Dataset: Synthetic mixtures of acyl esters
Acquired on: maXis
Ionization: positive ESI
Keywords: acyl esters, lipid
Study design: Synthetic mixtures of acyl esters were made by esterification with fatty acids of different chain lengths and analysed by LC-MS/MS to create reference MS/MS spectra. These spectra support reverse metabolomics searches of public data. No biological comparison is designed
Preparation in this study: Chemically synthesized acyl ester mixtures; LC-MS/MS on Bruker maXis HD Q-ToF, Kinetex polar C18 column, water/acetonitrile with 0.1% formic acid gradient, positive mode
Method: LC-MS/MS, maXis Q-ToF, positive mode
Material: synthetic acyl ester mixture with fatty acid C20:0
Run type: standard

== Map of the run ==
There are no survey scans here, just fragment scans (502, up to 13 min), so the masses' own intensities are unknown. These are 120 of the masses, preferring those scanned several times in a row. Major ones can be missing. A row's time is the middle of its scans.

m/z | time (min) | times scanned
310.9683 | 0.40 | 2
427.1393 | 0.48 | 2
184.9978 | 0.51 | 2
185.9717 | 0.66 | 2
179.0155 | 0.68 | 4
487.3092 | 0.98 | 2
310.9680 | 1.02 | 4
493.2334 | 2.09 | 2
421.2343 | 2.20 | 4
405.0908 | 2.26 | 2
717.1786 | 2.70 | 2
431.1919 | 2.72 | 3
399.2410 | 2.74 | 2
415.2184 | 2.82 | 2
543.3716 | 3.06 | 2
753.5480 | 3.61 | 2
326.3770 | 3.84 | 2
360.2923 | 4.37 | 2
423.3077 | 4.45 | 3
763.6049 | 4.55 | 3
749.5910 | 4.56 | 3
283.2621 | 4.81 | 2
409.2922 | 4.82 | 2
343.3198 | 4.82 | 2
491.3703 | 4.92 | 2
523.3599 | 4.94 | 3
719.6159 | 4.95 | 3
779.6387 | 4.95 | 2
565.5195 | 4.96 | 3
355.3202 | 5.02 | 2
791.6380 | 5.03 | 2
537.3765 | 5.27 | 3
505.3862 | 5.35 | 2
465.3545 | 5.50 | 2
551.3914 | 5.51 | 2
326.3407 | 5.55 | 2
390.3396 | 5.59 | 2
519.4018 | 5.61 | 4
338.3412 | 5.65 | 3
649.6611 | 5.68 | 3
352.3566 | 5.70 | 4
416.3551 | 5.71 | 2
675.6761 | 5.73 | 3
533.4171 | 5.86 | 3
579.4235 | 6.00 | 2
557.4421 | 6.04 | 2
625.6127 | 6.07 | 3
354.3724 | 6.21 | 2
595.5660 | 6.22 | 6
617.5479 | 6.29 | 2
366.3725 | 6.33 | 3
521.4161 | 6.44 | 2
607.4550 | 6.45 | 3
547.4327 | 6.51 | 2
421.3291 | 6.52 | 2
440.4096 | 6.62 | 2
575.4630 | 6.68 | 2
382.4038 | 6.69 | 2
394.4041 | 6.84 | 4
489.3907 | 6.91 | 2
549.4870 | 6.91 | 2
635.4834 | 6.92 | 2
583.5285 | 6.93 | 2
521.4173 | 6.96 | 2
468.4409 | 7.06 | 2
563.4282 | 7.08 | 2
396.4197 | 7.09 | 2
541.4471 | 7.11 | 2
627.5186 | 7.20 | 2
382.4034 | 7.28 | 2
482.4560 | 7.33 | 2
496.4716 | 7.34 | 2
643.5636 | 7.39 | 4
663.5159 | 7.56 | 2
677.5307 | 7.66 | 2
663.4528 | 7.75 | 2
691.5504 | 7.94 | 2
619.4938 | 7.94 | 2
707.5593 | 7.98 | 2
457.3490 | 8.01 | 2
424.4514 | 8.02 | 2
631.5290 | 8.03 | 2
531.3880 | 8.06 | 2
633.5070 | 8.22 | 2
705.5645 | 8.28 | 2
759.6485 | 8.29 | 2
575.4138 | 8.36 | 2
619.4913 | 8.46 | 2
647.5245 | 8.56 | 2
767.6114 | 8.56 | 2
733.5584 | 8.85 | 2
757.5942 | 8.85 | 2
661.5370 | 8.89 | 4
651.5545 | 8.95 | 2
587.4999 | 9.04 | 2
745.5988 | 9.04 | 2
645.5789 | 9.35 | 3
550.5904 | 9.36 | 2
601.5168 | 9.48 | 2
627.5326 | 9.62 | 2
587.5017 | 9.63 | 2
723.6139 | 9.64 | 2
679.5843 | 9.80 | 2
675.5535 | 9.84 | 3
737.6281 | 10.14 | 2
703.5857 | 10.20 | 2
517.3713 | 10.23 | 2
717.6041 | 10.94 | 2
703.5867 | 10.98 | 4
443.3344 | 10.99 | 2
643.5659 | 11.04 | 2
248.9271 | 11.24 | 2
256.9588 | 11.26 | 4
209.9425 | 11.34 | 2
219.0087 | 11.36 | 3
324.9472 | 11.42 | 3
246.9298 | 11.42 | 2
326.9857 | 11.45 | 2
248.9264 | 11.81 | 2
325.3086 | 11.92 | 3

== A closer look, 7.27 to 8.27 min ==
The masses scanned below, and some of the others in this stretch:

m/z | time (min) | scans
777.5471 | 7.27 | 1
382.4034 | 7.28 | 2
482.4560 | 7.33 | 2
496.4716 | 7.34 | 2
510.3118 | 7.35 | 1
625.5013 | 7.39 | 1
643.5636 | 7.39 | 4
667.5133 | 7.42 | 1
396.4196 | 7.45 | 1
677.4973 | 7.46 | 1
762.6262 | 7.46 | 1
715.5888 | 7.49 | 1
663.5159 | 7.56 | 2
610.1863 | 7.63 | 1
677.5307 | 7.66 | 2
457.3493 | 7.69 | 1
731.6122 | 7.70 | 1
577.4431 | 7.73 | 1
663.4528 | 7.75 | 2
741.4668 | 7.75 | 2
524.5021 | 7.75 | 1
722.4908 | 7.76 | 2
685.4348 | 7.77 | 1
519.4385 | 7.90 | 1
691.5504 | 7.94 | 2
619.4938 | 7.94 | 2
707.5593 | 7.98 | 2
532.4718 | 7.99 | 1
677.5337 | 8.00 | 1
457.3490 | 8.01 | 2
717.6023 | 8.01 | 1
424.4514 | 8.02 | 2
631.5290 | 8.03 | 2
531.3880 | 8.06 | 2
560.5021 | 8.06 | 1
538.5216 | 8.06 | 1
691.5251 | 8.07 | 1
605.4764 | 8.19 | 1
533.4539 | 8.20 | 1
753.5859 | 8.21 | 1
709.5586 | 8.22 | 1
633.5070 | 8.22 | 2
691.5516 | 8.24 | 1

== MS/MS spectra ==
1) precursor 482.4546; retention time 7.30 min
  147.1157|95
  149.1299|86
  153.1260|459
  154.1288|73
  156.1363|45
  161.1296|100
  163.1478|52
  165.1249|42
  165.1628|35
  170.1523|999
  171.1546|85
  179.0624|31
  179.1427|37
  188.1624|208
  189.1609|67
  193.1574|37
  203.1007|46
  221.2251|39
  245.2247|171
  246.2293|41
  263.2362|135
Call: Ion formula probably C30H60NO3+. A better scan would help confirm this.

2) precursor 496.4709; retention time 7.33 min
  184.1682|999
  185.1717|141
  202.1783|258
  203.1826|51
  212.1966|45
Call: Ion formula probably C31H62NO3+. A better scan would help confirm this.

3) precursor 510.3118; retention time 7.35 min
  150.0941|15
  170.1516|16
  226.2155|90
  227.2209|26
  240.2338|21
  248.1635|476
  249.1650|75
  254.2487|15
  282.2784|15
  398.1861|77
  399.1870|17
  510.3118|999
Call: Ion formula probably C33H40N3O2+.
Peak assignments:
510.3118: precursor
398.1861: C25H24N3O2+ loss of C8H16
248.1635: C15H22NO2+
226.2155: C14H28NO+

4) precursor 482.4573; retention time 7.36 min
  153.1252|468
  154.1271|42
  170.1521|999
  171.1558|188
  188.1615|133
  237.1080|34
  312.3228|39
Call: Ion formula probably C30H60NO3+. A better scan would help confirm this. Some main peaks are unassigned, so the spectrum may be mixed.

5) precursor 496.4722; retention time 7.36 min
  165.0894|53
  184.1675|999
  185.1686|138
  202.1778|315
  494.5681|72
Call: Ion formula probably C31H62NO3+. A better scan would help confirm this. Some main peaks are unassigned, so the spectrum may be mixed.

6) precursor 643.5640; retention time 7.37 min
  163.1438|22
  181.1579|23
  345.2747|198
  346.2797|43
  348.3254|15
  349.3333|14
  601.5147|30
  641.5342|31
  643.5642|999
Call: Ion C40H76NaO4+, likely [M+Na]+ of C40H76O4; structure open.
Chance of each structure for C40H76O4 [M+Na]+:
10-nonadecanoyloxyhenicos-11-enoic acid, CCCCCCCCCC=CC(CCCCCCCCC(=O)O)OC(=O)CCCCCCCCCCCCCCCCCC (0.44)
something else (0.56)
Peak assignments:
643.5642: precursor
601.5147: C37H70NaO4+ loss of C3H6
345.2747: C21H38NaO2+
181.1579: C12H21O+

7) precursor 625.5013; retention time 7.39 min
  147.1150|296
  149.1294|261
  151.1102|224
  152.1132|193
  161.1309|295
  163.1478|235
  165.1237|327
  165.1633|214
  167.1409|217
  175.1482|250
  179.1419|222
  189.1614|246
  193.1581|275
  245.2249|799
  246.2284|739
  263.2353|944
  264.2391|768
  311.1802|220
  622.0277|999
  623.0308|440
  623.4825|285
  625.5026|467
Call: By mass alone: 165.1633 C12H21+, 163.1478 C12H19+.

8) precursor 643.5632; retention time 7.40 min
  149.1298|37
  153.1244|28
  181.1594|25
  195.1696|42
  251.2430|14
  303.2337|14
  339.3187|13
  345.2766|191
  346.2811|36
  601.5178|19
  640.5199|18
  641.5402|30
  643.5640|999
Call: Ion C40H76NaO4+, likely [M+Na]+ of C40H76O4; structure open.
Chance of each structure for C40H76O4 [M+Na]+:
10-nonadecanoyloxyhenicos-11-enoic acid, CCCCCCCCCC=CC(CCCCCCCCC(=O)O)OC(=O)CCCCCCCCCCCCCCCCCC (0.44)
something else (0.56)
Peak assignments:
643.5640: precursor
601.5178: C37H70NaO4+ loss of C3H6
153.1244: C8H18NaO+

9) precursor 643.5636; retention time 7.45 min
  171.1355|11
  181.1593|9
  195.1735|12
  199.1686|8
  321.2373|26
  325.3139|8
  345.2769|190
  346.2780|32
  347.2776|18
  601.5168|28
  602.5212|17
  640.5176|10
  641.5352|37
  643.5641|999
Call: Ion C40H76NaO4+, likely [M+Na]+ of C40H76O4; structure open.
Chance of each structure for C40H76O4 [M+Na]+:
10-nonadecanoyloxyhenicos-11-enoic acid, CCCCCCCCCC=CC(CCCCCCCCC(=O)O)OC(=O)CCCCCCCCCCCCCCCCCC (0.44)
something else (0.56)
Peak assignments:
643.5641: precursor
601.5168: C37H70NaO4+ loss of C3H6
199.1686: C12H23O2+
195.1735: C13H23O+
181.1593: C12H21O+

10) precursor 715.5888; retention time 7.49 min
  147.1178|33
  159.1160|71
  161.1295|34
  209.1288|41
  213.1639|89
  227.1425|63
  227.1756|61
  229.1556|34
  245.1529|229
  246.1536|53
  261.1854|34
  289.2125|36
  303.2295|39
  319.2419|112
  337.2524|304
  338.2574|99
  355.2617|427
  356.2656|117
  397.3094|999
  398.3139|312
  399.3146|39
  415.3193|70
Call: Ion C45H79O6+, likely [M+H]+ of C45H78O6; structure open. Class: Steroids and steroid derivatives.
Chance of each structure for C45H78O6 [M+H]+:
CCCCCCCCC=CCCCCCCCC(=O)OC1CCC2(C)C(C1)CC(O)C1C2CC(O)C2(C)C(C(C)CCC(=O)OC(C)C)CCC12 (in silico) (0.09)
CCCCCCCCC=CCCCCCCCC(=O)OC1CC2C(C(O)CC3CC(O)CCC32C)C2CCC(C(C)CCC(=O)OC(C)C)C12C (in silico) (0.03)
something else (0.88)
Peak assignments:
415.3193: C27H43O3+
397.3094: C27H41O2+
355.2617: C24H35O2+
337.2524: C24H33O+
319.2419: C24H31+
245.1529: C16H21O2+
227.1425: C16H19O+
213.1639: C16H21+
159.1160: C12H15+

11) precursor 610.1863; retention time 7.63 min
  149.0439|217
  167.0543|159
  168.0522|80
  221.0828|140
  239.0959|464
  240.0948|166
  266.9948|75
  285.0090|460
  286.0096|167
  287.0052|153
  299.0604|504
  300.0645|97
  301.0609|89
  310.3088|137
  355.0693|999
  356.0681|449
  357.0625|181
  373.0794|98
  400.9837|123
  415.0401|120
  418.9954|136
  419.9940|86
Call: Reads as siloxane background ion. A better scan would help confirm this.

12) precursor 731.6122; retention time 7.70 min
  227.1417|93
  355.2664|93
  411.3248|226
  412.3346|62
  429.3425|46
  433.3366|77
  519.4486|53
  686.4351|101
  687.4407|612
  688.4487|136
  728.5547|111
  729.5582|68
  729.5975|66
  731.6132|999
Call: Ion formula probably C44H84NaO6+. A better scan would help confirm this. Some main peaks are unassigned, so the spectrum may be mixed.

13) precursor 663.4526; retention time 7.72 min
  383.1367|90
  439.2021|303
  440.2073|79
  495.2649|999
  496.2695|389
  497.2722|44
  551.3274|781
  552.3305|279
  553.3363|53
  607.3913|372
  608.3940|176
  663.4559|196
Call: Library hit: Tris(2,4-di-tert-butylphenyl)phosphate; C42H63O4P; [M+H]+; CC(C)(C)c1ccc(OP(=O)(Oc2ccc(C(C)(C)C)cc2C(C)(C)C)Oc2ccc(C(C)(C)C)cc2C(C)(C)C)c(C(C)(C)C)c1. Class: Organic acids and derivatives > Organic phosphoric acids and derivatives.
Peak assignments:
663.4559: precursor
607.3913: C38H56O4P+ loss of C4H8
551.3274: C34H48O4P+ loss of C8H16
495.2649: C30H40O4P+ loss of C12H24
439.2021: C26H32O4P+

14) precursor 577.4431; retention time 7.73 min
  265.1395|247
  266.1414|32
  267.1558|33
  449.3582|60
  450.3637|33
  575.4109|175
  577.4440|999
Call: Ion C33H62NaO6+, likely [M+Na]+ of C33H62O6; structure open. A better scan would help confirm this.
Peak assignments:
577.4440: precursor
449.3582: C26H50NaO4+ loss of C7H12O2
267.1558: C13H24NaO4+
265.1395: C13H22NaO4+

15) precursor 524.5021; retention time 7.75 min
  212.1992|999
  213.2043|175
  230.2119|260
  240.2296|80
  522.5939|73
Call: Ion formula probably C33H66NO3+.

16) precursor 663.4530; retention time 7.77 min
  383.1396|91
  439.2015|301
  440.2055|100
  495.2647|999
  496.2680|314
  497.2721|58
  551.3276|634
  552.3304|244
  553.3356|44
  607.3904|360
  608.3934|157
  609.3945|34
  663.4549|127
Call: Neutral formula C42H63O4P ([M+H]+); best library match Tris(2,4-di-tert-butylphenyl)phosphate, SMILES CC(C)(C)c1ccc(OP(=O)(Oc2ccc(C(C)(C)C)cc2C(C)(C)C)Oc2ccc(C(C)(C)C)cc2C(C)(C)C)c(C(C)(C)C)c1. Class: Organic acids and derivatives > Organic phosphoric acids and derivatives.
Peak assignments:
663.4549: precursor
607.3904: C38H56O4P+ loss of C4H8
551.3276: C34H48O4P+ loss of C8H16
495.2647: C30H40O4P+ loss of C12H24
439.2015: C26H32O4P+
383.1396: C22H24O4P+

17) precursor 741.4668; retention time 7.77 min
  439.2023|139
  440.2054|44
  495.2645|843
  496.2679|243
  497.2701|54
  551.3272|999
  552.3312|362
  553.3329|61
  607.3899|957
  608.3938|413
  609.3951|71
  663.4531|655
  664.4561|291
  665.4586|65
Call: Tentative formulas, best first: C40H66N2NaO9+ 0.22.

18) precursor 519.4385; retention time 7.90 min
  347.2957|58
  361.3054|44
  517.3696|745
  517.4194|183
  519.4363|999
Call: Ion formula C31H60NaO4+; adduct and structure open. Another ion of the same compound would help confirm this.

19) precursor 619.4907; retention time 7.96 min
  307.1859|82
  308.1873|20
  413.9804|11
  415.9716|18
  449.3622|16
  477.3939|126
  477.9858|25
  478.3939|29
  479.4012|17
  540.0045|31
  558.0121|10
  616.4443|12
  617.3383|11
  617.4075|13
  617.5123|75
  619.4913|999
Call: Ion formula probably C36H68NaO6+. A better scan would help confirm this.

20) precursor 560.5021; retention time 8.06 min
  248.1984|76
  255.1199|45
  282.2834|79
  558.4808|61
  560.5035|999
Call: Ion formula probably C34H67NNaO3+. Another ion of the same compound would help confirm this.

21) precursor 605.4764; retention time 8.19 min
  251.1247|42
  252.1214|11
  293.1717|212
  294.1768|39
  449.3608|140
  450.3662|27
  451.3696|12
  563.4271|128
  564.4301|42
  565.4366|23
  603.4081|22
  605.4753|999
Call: Ion formula probably C35H66NaO6+.
Peak assignments:
605.4753: precursor
563.4271: C32H60NaO6+ loss of C3H6
293.1717: C15H26NaO4+
251.1247: C12H20NaO4+

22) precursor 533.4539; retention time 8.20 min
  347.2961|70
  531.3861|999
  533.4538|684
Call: Ion formula probably C32H62NaO4+. A better scan would help confirm this.

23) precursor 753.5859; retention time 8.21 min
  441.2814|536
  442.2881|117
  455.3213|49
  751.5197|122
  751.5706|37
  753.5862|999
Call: Tentative formulas, best first: C42H82NaO9+ 0.09.

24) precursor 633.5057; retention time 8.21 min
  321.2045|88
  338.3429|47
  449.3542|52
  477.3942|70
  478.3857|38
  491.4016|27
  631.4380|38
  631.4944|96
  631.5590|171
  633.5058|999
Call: Ion formula probably C37H70NaO6+. A better scan would help confirm this.

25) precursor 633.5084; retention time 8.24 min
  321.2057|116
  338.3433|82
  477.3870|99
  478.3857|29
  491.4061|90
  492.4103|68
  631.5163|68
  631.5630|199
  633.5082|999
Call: Ion formula probably C37H70NaO6+. A better scan would help confirm this.

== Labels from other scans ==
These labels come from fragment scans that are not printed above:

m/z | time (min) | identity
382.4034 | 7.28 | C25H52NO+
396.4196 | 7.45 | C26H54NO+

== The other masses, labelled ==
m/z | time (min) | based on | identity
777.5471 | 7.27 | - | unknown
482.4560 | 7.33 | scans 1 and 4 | tentatively C30H60NO3+
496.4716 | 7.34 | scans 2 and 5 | tentatively C31H62NO3+
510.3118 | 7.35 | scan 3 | tentatively C33H40N3O2+
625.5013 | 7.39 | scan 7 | unknown
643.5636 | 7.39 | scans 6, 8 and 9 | probably C40H76O4 [M+Na]+
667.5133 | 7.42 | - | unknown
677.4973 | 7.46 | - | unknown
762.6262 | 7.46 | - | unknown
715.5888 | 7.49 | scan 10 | probably C45H78O6 [M+H]+
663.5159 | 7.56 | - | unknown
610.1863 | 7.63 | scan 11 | probably a siloxane background ion
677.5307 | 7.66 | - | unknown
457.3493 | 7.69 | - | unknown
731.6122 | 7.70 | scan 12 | tentatively C44H84NaO6+ (the spectrum may be mixed)
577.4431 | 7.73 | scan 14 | probably C33H62O6 [M+Na]+
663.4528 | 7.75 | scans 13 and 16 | putatively Tris(2,4-di-tert-butylphenyl)phosphate, C42H63O4P [M+H]+, usually a lab contaminant
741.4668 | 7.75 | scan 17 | unknown
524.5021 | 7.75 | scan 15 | tentatively C33H66NO3+
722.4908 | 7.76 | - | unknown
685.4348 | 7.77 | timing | probably [M+Na]+ of the molecule that gives 663.4528 (putatively Tris(2,4-di-tert-butylphenyl)phosphate), usually a lab contaminant
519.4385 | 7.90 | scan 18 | probably C31H60NaO4+
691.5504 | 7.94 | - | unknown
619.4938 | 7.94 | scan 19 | tentatively C36H68NaO6+
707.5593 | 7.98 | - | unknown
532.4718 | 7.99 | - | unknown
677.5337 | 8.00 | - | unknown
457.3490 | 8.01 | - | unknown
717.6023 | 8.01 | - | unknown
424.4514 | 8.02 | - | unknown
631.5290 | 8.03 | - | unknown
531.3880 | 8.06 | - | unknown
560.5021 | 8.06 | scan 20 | tentatively C34H67NNaO3+
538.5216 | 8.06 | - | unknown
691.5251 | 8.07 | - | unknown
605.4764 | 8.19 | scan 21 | tentatively C35H66NaO6+
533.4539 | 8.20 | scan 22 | tentatively C32H62NaO4+
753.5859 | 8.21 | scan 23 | unknown
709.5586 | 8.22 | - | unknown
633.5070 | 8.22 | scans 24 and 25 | tentatively C37H70NaO6+
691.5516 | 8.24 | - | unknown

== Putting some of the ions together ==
- At 7.75 min, 2 masses probably come from one molecule, putatively Tris(2,4-di-tert-butylphenyl)phosphate (C42H63O4P), usually a lab contaminant: 663.4528 [M+H]+ and 685.4348 [M+Na]+.